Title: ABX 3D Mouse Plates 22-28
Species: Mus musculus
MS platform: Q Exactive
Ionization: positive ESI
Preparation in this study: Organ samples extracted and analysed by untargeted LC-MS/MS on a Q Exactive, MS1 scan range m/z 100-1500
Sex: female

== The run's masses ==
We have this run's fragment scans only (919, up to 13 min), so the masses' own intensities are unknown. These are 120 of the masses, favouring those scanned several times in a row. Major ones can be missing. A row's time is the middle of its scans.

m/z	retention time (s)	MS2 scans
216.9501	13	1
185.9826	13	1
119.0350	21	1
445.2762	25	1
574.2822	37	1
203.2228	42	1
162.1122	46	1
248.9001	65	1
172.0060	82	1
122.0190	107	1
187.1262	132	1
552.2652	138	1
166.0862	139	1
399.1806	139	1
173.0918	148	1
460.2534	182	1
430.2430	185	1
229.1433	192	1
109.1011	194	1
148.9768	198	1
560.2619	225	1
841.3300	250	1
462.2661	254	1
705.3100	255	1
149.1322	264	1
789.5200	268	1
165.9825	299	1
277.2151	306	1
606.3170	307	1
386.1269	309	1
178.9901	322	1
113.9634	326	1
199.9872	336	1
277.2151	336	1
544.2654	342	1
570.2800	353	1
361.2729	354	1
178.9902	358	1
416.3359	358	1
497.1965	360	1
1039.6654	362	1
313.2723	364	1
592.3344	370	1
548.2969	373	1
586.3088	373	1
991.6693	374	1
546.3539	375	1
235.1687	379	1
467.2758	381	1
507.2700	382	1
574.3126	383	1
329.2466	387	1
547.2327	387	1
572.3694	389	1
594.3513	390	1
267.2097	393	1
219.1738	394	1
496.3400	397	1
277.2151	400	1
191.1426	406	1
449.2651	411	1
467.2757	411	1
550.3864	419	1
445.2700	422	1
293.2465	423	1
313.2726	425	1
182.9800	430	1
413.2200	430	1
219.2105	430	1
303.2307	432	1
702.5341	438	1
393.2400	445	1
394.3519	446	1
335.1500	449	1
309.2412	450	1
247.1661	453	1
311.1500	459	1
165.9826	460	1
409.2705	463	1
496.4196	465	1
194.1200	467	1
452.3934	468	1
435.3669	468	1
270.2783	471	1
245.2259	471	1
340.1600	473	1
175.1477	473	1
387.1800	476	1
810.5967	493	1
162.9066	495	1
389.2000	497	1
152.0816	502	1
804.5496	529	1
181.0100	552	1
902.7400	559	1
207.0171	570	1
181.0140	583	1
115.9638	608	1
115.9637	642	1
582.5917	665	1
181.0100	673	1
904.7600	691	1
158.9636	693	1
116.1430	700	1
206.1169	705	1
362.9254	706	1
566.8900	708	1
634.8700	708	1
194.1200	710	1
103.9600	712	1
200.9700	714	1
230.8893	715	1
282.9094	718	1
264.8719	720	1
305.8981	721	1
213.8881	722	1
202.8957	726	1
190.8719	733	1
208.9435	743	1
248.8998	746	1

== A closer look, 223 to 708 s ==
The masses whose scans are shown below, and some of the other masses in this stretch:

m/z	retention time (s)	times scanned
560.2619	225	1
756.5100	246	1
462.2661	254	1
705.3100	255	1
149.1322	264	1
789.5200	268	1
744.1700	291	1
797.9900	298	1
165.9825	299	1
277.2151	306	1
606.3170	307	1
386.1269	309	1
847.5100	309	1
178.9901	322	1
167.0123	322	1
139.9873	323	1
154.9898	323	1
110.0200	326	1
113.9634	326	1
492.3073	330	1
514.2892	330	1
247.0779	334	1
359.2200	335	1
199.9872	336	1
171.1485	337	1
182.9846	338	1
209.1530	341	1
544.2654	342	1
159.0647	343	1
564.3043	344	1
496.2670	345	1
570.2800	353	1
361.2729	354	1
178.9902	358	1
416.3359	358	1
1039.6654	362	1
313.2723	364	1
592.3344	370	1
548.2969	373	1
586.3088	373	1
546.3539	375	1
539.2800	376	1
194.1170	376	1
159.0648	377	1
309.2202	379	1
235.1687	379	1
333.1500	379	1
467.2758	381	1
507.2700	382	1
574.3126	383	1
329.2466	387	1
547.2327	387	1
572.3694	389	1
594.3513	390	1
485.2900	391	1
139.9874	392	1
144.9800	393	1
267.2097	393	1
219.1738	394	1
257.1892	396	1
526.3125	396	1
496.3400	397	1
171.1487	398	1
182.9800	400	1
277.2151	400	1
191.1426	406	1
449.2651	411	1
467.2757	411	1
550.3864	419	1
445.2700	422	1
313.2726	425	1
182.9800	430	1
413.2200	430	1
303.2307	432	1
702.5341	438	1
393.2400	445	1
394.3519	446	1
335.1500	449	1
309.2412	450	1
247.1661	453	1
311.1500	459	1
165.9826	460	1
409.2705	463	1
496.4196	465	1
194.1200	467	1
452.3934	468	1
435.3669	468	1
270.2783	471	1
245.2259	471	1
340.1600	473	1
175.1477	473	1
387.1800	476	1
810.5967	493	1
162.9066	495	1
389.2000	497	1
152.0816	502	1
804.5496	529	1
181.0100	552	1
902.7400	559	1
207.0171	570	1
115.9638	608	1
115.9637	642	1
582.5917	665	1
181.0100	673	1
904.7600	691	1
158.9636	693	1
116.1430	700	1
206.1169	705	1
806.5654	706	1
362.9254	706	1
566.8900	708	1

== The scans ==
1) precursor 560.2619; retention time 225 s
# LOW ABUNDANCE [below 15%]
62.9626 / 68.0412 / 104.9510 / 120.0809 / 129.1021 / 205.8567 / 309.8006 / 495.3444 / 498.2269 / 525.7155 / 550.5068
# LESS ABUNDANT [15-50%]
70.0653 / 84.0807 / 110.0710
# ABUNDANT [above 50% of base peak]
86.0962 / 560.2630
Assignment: Fragments with one fitting formula: 129.1021 C6H13N2O+, 120.0809 C8H10N+, 110.0710 C5H8N3+, 86.0962 C5H12N+, 84.0807 C5H10N+, 70.0653 C4H8N+. Commonly read as 120.0809 (phenylalanine immonium), 110.0710 (histidine immonium), 86.0962 (leucine or isoleucine immonium), though other structures fit.

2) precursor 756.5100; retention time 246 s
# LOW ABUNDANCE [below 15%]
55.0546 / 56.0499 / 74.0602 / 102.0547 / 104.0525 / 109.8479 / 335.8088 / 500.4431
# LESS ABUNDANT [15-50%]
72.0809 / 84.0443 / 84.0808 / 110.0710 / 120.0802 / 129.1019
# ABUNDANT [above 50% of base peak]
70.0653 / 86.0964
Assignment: Fragments with one fitting formula: 129.1019 C6H13N2O+, 120.0802 C8H10N+, 110.0710 C5H8N3+, 102.0547 C4H8NO2+, 86.0964 C5H12N+, 84.0808 C5H10N+, 84.0443 C4H6NO+, 74.0602 C3H8NO+, 72.0809 C4H10N+, 70.0653 C4H8N+, 56.0499 C3H6N+, 55.0546 C4H7+. Commonly read as 120.0802 (phenylalanine immonium), 110.0710 (histidine immonium), 86.0964 (leucine or isoleucine immonium), though other structures fit. Candidate ion formulas, none certain: C41H71N3NaO8+ 0.11.

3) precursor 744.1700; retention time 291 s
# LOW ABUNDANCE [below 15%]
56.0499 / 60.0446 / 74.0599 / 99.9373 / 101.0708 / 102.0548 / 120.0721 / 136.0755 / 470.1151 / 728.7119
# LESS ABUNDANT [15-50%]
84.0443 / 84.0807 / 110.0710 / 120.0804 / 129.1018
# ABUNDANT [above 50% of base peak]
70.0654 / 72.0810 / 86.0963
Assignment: Fragments with one fitting formula: 136.0755 C8H10NO+, 129.1018 C6H13N2O+, 120.0804 C8H10N+, 110.0710 C5H8N3+, 102.0548 C4H8NO2+, 101.0708 C4H9N2O+, 86.0963 C5H12N+, 84.0807 C5H10N+, 84.0443 C4H6NO+, 74.0599 C3H8NO+, 72.0810 C4H10N+, 70.0654 C4H8N+, 60.0446 C2H6NO+, 56.0499 C3H6N+. Commonly read as 120.0804 (phenylalanine immonium), 110.0710 (histidine immonium), 86.0963 (leucine or isoleucine immonium), though other structures fit.

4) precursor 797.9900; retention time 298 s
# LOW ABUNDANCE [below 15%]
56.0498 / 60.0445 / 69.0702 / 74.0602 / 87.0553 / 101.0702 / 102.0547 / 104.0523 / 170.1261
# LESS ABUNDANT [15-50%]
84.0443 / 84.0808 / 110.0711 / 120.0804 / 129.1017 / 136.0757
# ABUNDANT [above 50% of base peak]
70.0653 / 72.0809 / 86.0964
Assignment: Fragments with one fitting formula: 136.0757 C8H10NO+, 129.1017 C6H13N2O+, 120.0804 C8H10N+, 110.0711 C5H8N3+, 102.0547 C4H8NO2+, 87.0553 C3H7N2O+, 86.0964 C5H12N+, 84.0808 C5H10N+, 84.0443 C4H6NO+, 74.0602 C3H8NO+, 72.0809 C4H10N+, 70.0653 C4H8N+, 69.0702 C5H9+, 60.0445 C2H6NO+, 56.0498 C3H6N+. Commonly read as 136.0757 (tyrosine immonium), 120.0804 (phenylalanine immonium), 110.0711 (histidine immonium), though other structures fit.

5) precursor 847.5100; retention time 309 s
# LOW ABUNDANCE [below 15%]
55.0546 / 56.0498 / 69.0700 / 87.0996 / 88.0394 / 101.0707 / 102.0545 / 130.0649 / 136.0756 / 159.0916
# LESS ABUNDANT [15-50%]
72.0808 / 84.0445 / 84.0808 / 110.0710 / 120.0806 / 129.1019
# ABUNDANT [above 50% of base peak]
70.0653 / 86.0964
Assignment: Fragments with one fitting formula: 159.0916 C10H11N2+, 136.0756 C8H10NO+, 129.1019 C6H13N2O+, 120.0806 C8H10N+, 110.0710 C5H8N3+, 102.0545 C4H8NO2+, 86.0964 C5H12N+, 84.0808 C5H10N+, 84.0445 C4H6NO+, 72.0808 C4H10N+, 70.0653 C4H8N+, 69.0700 C5H9+, 56.0498 C3H6N+. Commonly read as 120.0806 (phenylalanine immonium), 110.0710 (histidine immonium), 86.0964 (leucine or isoleucine immonium), though other structures fit.

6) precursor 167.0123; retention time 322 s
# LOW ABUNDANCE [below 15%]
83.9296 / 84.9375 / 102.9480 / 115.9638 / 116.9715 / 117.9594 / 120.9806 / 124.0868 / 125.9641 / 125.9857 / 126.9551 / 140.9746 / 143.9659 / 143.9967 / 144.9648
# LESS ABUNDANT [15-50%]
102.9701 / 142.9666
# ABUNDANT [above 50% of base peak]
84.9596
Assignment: Reads as inorganic or metal-containing ion.

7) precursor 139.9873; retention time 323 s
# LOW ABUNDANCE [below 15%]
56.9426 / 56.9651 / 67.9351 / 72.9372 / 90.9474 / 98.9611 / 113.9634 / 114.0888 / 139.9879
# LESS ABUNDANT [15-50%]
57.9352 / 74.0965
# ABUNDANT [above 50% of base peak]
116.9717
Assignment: Reads as inorganic or metal-containing ion.

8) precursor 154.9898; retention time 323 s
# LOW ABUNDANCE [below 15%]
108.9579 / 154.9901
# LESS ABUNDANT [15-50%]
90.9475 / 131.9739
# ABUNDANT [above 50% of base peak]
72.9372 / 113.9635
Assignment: Reads as inorganic or metal-containing ion.

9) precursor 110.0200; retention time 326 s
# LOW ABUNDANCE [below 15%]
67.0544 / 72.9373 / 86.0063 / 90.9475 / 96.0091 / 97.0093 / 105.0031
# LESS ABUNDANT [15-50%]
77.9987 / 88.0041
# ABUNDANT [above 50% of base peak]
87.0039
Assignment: Reads as inorganic or metal-containing ion. A better scan would help confirm this.

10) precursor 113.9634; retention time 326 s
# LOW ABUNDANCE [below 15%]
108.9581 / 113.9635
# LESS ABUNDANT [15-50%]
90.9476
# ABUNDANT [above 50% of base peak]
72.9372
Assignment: Likely iron adduct ion: FeC2H4NO+.

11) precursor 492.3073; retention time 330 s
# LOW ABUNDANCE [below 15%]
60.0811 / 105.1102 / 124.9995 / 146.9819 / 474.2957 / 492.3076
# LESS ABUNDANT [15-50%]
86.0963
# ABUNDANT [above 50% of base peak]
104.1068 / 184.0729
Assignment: A weak lead: LPC 16:2, C24H46NO7P, [M+H]+.
Peaks:
60.0811 = C3H10N+
86.0963 = C5H12N+
104.1068 = C5H14NO+
124.9995 = C2H6O4P+
184.0729 = C5H15NO4P+
474.2957 = C24H45NO6P+ loss of H2O
492.3076 = C24H47NO7P+ (precursor)

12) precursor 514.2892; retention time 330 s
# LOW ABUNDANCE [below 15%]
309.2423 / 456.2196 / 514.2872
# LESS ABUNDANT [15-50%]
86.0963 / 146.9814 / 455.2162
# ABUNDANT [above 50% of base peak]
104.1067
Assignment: Appears at about the same time as scan 11, and the two masses fit one molecule, C24H46NO7P, as [M+H]+ there and [M+Na]+ here. Lipid LPC 16:2 (C24H46NO7P, [M+Na]+); chains and positions are not fixed.
Peaks:
86.0963 = C5H12N+
104.1067 = C5H14NO+
146.9814 = C2H5NaO4P+
309.2423 = C19H33O3+
455.2162 = C21H37NaO7P+ loss of C3H9N
514.2872 = C24H46NNaO7P+ (precursor)

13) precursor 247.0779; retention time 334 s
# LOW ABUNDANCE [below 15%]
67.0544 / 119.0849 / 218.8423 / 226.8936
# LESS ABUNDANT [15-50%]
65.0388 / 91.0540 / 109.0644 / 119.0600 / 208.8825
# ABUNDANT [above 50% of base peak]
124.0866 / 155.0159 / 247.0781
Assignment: [M+H]+ of C14H14O2S, probably 1-methyl-4-(4-methylphenyl)sulfonylbenzene, Cc1ccc(S(=O)(=O)c2ccc(C)cc2)cc1.
Ranked candidates for C14H14O2S [M+H]+:
1-methyl-4-(4-methylphenyl)sulfonylbenzene, Cc1ccc(S(=O)(=O)c2ccc(C)cc2)cc1: 75%
not listed: 25%
Peaks:
65.0388 = C5H5+
67.0544 = C5H7+
91.0540 = C7H7+
109.0644 = C7H9O+
119.0849 = C9H11+
155.0159 = C7H7O2S+ loss of C7H8
247.0781 = C14H15O2S+ (precursor)

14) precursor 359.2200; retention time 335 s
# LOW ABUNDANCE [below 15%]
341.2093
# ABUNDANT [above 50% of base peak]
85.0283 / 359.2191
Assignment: Ion formula probably C20H32NaO4+.
Peaks:
85.0283 = C4H5O2+
341.2093 = C20H30NaO3+ loss of H2O
359.2191 = C20H32NaO4+ (precursor)

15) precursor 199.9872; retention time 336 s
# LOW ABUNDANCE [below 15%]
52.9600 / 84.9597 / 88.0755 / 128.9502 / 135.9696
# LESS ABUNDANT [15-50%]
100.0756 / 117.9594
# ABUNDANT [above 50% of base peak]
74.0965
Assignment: Reads as inorganic or metal-containing ion.

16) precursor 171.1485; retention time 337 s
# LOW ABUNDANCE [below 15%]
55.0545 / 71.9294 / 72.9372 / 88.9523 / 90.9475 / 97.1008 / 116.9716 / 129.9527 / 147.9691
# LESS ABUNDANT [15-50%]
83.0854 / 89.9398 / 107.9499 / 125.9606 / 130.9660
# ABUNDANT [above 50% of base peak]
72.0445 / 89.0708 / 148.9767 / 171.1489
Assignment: Ion formula probably C9H19N2O+.

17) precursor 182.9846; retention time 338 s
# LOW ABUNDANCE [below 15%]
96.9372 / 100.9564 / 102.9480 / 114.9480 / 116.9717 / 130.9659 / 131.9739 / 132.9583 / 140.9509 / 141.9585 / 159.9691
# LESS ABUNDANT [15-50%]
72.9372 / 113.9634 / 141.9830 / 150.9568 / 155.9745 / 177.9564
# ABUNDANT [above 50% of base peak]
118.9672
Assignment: Reads as inorganic or metal-containing ion.

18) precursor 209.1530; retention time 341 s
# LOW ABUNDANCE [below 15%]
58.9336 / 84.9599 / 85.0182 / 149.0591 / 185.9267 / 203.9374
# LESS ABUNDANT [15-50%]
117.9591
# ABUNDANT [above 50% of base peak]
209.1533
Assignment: Reads as inorganic or metal-containing ion.

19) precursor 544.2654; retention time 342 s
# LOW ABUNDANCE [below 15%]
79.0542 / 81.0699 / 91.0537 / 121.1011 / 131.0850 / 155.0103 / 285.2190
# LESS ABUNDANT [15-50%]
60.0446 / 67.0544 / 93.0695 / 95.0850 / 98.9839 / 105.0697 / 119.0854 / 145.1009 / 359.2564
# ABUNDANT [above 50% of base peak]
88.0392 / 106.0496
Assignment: Likely the lipid LPS 20:5 (C26H42NO9P, [M+H]+).
Peaks:
60.0446 = C2H6NO+
67.0544 = C5H7+
79.0542 = C6H7+
81.0699 = C6H9+
88.0392 = C3H6NO2+
91.0537 = C7H7+
93.0695 = C7H9+
95.0850 = C7H11+
98.9839 = H4O4P+
105.0697 = C8H9+
106.0496 = C3H8NO3+
119.0854 = C9H11+
121.1011 = C9H13+
131.0850 = C10H11+
145.1009 = C11H13+
155.0103 = C3H8O5P+
359.2564 = C23H35O3+

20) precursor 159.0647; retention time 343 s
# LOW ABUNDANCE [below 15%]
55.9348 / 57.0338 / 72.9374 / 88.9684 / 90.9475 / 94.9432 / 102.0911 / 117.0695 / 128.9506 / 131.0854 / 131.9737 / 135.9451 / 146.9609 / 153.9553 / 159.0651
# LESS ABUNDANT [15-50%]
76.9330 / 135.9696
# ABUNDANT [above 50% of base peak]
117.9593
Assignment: C7H11O4+; most likely C7H10O4 as [M+H]+. No structure assigned. Some main peaks are unassigned, so the spectrum may be mixed.

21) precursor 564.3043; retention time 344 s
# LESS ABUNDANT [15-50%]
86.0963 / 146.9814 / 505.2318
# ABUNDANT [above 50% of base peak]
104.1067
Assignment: A weak lead: LPC 20:5, C28H48NO7P, [M+Na]+.
Peaks:
86.0963 = C5H12N+
104.1067 = C5H14NO+
146.9814 = C2H5NaO4P+
505.2318 = C25H39NaO7P+ loss of C3H9N

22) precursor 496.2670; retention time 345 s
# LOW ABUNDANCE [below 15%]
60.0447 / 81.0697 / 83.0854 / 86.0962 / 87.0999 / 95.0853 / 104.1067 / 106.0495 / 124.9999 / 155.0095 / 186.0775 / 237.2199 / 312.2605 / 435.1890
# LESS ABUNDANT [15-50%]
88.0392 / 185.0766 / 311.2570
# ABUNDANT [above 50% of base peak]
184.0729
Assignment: A weak lead: LPS 16:1, C22H42NO9P, [M+H]+.
Peaks:
86.0962 = C5H12N+
88.0392 = C3H6NO2+
106.0495 = C3H8NO3+
124.9999 = C2H6O4P+
155.0095 = C3H8O5P+
184.0729 = C5H15NO4P+
311.2570 = C19H35O3+

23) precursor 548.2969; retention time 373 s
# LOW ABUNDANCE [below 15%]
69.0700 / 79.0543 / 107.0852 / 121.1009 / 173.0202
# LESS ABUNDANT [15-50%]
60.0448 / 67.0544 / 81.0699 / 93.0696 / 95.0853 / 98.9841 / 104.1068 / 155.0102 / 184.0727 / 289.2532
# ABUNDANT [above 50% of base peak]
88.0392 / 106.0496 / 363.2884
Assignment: A weak lead: LPS 20:3, C26H46NO9P, [M+H]+.
Peaks:
60.0448 = C2H6NO+
67.0544 = C5H7+
69.0700 = C5H9+
79.0543 = C6H7+
81.0699 = C6H9+
88.0392 = C3H6NO2+
93.0696 = C7H9+
95.0853 = C7H11+
98.9841 = H4O4P+
104.1068 = C5H14NO+
106.0496 = C3H8NO3+
107.0852 = C8H11+
121.1009 = C9H13+
155.0102 = C3H8O5P+
173.0202 = C3H10O6P+
184.0727 = C5H15NO4P+
289.2532 = C20H33O+
363.2884 = C23H39O3+

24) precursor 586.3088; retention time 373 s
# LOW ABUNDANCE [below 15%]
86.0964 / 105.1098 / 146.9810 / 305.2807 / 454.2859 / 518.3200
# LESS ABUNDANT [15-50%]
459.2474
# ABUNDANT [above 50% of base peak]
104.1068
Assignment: Fragments with one fitting formula: 104.1068 C5H14NO+, 86.0964 C5H12N+. Commonly read as 104.1068 (choline), though other structures fit.

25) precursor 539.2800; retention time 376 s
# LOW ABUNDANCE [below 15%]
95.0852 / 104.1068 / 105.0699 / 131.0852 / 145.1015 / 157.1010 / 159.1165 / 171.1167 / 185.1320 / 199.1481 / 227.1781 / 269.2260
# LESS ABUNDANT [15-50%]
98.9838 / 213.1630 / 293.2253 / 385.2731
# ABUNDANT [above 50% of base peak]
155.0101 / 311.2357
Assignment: Fragments with one fitting formula: 171.1167 C13H15+, 159.1165 C12H15+, 157.1010 C12H13+, 145.1015 C11H13+, 131.0852 C10H11+, 105.0699 C8H9+, 104.1068 C5H14NO+, 95.0852 C7H11+.

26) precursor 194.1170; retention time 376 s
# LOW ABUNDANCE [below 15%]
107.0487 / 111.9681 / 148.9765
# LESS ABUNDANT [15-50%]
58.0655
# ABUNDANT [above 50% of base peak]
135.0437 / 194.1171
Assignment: [M]+ of C11H16NO2; best candidate, uncertain: (4-carboxyphenyl)methyl-trimethylazanium, C[N+](C)(C)Cc1ccc(C(=O)O)cc1.
Ranked candidates for C11H16NO2 [M]+:
(4-carboxyphenyl)methyl-trimethylazanium, C[N+](C)(C)Cc1ccc(C(=O)O)cc1: 58%
(3-carboxyphenyl)methyl-trimethylazanium, C[N+](C)(C)Cc1cccc(C(=O)O)c1: 6%
not listed: 36%
Peaks:
58.0655 = C3H8N+
107.0487 = C7H7O+ loss of C4H9NO
135.0437 = C8H7O2+ loss of C3H9N
194.1171 = C11H16NO2+ (precursor)

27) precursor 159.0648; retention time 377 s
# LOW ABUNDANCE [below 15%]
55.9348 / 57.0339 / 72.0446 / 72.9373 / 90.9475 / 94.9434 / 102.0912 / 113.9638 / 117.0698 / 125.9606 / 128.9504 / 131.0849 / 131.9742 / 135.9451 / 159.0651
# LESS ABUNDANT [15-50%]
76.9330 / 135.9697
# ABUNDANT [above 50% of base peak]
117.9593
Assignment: Ion formula probably C7H11O4+. A better scan would help confirm this. Some main peaks are unassigned, so the spectrum may be mixed.

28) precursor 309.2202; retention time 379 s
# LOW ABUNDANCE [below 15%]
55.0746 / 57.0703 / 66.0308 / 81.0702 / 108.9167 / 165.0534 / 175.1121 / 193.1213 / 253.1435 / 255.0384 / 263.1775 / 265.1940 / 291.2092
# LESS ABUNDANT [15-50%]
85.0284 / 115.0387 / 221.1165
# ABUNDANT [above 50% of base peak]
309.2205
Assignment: Ion formula probably C22H29O+. A better scan would help confirm this.

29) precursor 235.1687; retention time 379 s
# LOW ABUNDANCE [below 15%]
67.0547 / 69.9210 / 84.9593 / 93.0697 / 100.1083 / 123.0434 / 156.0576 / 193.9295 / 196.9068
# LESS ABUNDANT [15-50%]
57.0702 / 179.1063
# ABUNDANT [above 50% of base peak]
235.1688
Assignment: [M+H]+ of C15H22O2, probably 3,5-Ditert-butyl-4-hydroxybenzaldehyde, CC(C)(C)c1cc(C=O)cc(C(C)(C)C)c1O.
Ranked candidates for C15H22O2 [M+H]+:
3,5-Ditert-butyl-4-hydroxybenzaldehyde, CC(C)(C)c1cc(C=O)cc(C(C)(C)C)c1O: 88%
3,5-Di-tert-butylsalicylaldehyde, CC(C)(C)c1cc(C=O)c(O)c(C(C)(C)C)c1: 6%
not listed: 6%
Peaks:
57.0702 = C4H9+
123.0434 = C7H7O2+
179.1063 = C11H15O2+ loss of C4H8
235.1688 = C15H23O2+ (precursor)

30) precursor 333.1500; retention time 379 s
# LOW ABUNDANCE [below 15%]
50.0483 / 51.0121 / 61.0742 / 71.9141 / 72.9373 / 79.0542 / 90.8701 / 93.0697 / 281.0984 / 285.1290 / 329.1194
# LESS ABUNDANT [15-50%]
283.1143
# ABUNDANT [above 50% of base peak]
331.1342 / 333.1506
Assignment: Fragments with one fitting formula: 93.0697 C7H9+, 79.0542 C6H7+.

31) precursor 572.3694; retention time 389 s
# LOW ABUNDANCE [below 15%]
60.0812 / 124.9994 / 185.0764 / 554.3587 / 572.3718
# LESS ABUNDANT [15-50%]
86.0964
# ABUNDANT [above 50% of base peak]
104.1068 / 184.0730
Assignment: Fragments are those of a lysophosphatidylcholine. Mass fits LPC 22:4, C30H54NO7P, as [M+H]+. Double-bond position and branching are not determined.
Peaks:
60.0812 = C3H10N+
86.0964 = C5H12N+
104.1068 = C5H14NO+
124.9994 = C2H6O4P+
184.0730 = C5H15NO4P+
572.3718 = C30H55NO7P+ (precursor)

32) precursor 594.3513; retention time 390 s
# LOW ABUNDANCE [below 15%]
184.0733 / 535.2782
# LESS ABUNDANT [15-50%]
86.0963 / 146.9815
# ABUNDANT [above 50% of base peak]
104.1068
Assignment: Elutes with scan 31, and the two masses fit one molecule, C30H54NO7P, as [M+H]+ there and [M+Na]+ here. A weak lead: LPC 22:4, C30H54NO7P, [M+Na]+.
Peaks:
86.0963 = C5H12N+
104.1068 = C5H14NO+
146.9815 = C2H5NaO4P+
535.2782 = C27H45NaO7P+ loss of C3H9N

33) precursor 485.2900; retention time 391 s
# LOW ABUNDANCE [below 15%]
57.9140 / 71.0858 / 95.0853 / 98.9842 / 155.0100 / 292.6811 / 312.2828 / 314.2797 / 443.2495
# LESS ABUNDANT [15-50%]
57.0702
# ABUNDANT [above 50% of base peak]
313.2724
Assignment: Fragments with one fitting formula: 95.0853 C7H11+, 57.0702 C4H9+.

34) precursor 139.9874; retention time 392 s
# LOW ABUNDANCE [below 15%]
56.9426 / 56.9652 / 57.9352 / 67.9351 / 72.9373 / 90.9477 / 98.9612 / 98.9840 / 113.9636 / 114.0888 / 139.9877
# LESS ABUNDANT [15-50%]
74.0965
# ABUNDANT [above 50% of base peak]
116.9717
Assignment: Reads as inorganic or metal-containing ion.

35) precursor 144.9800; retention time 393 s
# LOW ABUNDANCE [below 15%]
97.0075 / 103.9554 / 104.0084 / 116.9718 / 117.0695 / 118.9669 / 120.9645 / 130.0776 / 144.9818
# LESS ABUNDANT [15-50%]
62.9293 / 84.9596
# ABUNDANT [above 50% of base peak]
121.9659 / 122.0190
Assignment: Reads as inorganic or metal-containing ion.

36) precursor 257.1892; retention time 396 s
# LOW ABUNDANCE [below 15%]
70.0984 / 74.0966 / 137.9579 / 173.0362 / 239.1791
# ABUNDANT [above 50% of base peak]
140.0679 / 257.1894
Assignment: The ion is C18H25O+. A better scan would help confirm this. Some main peaks are unassigned, so the spectrum may be mixed.

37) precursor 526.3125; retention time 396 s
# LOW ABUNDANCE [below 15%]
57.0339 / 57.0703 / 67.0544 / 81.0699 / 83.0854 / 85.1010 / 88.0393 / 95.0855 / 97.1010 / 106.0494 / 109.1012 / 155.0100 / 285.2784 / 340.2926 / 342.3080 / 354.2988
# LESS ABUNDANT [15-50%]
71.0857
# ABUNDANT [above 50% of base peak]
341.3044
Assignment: Likely the lipid LPS 18:0 (C24H48NO9P, [M+H]+).
Peaks:
57.0703 = C4H9+
67.0544 = C5H7+
71.0857 = C5H11+
81.0699 = C6H9+
83.0854 = C6H11+
85.1010 = C6H13+
88.0393 = C3H6NO2+
95.0855 = C7H11+
97.1010 = C7H13+
106.0494 = C3H8NO3+
109.1012 = C8H13+
155.0100 = C3H8O5P+
341.3044 = C21H41O3+
354.2988 = C21H40NO3+

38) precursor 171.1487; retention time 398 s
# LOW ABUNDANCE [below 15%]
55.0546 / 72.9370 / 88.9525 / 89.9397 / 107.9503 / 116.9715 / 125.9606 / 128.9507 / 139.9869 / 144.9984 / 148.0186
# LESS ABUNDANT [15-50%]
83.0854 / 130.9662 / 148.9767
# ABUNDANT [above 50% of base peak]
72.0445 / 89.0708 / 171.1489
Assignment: [M+H]+ of C9H18N2O; best candidate, uncertain: 3-Cyclohexyl-1,1-dimethylurea, CN(C)C(=O)NC1CCCCC1.
Ranked candidates for C9H18N2O [M+H]+:
3-Cyclohexyl-1,1-dimethylurea, CN(C)C(=O)NC1CCCCC1: 59%
not listed: 41%
Peaks:
72.0445 = C3H6NO+ loss of C6H13N
83.0854 = C6H11+ loss of C3H8N2O
89.0708 = C3H9N2O+ loss of C6H10
171.1489 = C9H19N2O+ (precursor)

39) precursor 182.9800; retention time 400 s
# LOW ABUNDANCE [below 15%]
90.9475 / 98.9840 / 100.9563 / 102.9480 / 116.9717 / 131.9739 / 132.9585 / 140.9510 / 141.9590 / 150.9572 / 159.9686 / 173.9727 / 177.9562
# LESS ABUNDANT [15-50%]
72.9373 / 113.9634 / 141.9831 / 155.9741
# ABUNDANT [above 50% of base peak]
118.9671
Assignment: Reads as inorganic or metal-containing ion.

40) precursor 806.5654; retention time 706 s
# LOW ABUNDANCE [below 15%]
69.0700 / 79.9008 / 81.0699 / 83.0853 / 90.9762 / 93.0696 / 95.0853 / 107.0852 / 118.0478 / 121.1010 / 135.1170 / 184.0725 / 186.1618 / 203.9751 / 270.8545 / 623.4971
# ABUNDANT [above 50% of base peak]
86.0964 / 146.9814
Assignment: C44H82NNaO8P+; most likely C44H82NO8P as [M+Na]+. No structure assigned. Likely class: Glycerophospholipids.
Peaks:
69.0700 = C5H9+
81.0699 = C6H9+
86.0964 = C5H12N+
95.0853 = C7H11+
107.0852 = C8H11+
121.1010 = C9H13+
146.9814 = C2H5NaO4P+

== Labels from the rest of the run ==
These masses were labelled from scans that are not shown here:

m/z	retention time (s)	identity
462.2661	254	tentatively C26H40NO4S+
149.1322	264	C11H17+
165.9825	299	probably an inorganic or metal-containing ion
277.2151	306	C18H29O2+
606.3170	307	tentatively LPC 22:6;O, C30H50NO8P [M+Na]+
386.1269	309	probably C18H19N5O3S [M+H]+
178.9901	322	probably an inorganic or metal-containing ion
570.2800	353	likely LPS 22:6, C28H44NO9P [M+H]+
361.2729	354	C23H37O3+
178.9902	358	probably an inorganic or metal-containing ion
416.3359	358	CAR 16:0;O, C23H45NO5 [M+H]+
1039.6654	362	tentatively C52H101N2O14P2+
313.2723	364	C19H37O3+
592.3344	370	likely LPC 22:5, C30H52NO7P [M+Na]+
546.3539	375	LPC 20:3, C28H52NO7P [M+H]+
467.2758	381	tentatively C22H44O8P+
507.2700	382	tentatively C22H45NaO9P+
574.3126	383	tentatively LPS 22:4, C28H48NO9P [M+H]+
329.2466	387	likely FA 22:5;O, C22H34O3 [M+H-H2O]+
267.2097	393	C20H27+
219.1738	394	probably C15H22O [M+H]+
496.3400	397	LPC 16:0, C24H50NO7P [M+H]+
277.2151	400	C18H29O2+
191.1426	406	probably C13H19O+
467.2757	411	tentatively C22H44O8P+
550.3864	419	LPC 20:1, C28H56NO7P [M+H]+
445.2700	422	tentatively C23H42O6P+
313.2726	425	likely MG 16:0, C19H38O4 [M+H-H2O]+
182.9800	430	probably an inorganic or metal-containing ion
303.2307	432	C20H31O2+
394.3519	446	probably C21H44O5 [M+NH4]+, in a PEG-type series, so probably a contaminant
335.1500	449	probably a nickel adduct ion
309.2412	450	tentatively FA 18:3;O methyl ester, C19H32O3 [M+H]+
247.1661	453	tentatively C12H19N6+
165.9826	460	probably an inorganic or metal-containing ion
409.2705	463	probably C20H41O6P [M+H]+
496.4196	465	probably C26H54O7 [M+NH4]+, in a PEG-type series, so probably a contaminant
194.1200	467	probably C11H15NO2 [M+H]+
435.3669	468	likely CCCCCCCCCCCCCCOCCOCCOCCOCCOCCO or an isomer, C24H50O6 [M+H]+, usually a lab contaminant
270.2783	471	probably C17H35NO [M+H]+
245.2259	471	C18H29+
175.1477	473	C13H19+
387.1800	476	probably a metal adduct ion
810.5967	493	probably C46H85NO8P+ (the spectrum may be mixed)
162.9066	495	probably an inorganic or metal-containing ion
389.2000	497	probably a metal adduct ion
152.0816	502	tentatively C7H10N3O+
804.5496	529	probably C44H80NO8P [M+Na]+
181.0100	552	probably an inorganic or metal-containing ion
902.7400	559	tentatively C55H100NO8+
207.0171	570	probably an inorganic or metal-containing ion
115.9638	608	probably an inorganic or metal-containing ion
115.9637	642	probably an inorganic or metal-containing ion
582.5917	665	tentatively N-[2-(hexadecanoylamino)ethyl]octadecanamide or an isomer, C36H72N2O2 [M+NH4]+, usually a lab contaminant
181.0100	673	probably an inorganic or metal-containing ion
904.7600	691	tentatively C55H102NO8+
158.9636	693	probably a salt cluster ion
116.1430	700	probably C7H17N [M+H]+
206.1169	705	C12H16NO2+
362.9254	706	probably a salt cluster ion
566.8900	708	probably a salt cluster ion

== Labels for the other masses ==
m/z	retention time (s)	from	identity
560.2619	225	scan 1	no label
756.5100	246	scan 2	no label
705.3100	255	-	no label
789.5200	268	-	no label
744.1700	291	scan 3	no label
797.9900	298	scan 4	no label
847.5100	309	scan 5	no label
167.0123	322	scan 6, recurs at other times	probably an inorganic or metal-containing ion (perhaps background, or a peak's tail)
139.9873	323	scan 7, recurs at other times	probably an inorganic or metal-containing ion (perhaps background, or a peak's tail)
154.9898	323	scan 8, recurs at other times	probably an inorganic or metal-containing ion (perhaps background, or a peak's tail)
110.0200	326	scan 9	probably an inorganic or metal-containing ion
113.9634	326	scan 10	probably an iron adduct ion
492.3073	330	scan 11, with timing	probably [M+H]+ of the molecule that gives 514.2892 (LPC 16:2)
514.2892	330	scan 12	LPC 16:2, C24H46NO7P [M+Na]+
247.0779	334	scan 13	likely 1-methyl-4-(4-methylphenyl)sulfonylbenzene, C14H14O2S [M+H]+, usually a lab contaminant
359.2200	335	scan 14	tentatively C20H32NaO4+
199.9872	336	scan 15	probably an inorganic or metal-containing ion
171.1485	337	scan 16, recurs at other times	tentatively C9H19N2O+ (perhaps background, or a peak's tail)
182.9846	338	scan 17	probably an inorganic or metal-containing ion
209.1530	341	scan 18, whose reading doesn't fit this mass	no label
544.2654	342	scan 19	likely LPS 20:5, C26H42NO9P [M+H]+
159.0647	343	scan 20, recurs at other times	probably C7H10O4 [M+H]+ (the spectrum may be mixed) (perhaps background, or a peak's tail)
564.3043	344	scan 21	tentatively LPC 20:5, C28H48NO7P [M+Na]+
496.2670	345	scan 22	tentatively LPS 16:1, C22H42NO9P [M+H]+
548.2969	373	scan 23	tentatively LPS 20:3, C26H46NO9P [M+H]+
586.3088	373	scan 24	no label
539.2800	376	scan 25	no label
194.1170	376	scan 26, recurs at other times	tentatively (4-carboxyphenyl)methyl-trimethylazanium, C11H16NO2 [M]+, usually a lab contaminant (perhaps background, or a peak's tail)
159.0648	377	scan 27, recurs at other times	tentatively C7H11O4+ (the spectrum may be mixed) (perhaps background, or a peak's tail)
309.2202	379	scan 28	tentatively C22H29O+
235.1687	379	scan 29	likely 3,5-Ditert-butyl-4-hydroxybenzaldehyde, C15H22O2 [M+H]+, usually a lab contaminant
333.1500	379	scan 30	no label
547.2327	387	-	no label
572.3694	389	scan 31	LPC 22:4, C30H54NO7P [M+H]+
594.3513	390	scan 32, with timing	probably [M+Na]+ of the molecule that gives 572.3694 (LPC 22:4)
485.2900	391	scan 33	no label
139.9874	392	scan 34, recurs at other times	probably an inorganic or metal-containing ion (perhaps background, or a peak's tail)
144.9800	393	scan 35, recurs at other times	probably an inorganic or metal-containing ion (perhaps background, or a peak's tail)
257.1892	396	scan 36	probably C18H25O+ (the spectrum may be mixed)
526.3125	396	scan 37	likely LPS 18:0, C24H48NO9P [M+H]+
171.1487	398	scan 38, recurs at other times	tentatively 3-Cyclohexyl-1,1-dimethylurea, C9H18N2O [M+H]+ (perhaps background, or a peak's tail)
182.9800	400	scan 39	probably an inorganic or metal-containing ion
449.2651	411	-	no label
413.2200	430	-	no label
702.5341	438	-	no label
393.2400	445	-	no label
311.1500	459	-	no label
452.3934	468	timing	probably [M+NH4]+ of the molecule that gives 435.3669 (likely CCCCCCCCCCCCCCOCCOCCOCCOCCOCCO or an isomer), usually a lab contaminant
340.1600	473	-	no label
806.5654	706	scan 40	probably C44H82NO8P [M+Na]+

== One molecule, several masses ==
- At 330 s, 2 masses probably come from one molecule, LPC 16:2 (C24H46NO7P): 514.2892 [M+Na]+ and 492.3073 [M+H]+.
- At 389 s, 2 masses probably come from one molecule, LPC 22:4 (C30H54NO7P): 572.3694 [M+H]+ and 594.3513 [M+Na]+.
- At 468 s, 2 masses probably come from one molecule, likely CCCCCCCCCCCCCCOCCOCCOCCOCCOCCO or an isomer (C24H50O6), usually a lab contaminant: 435.3669 [M+H]+ and 452.3934 [M+NH4]+.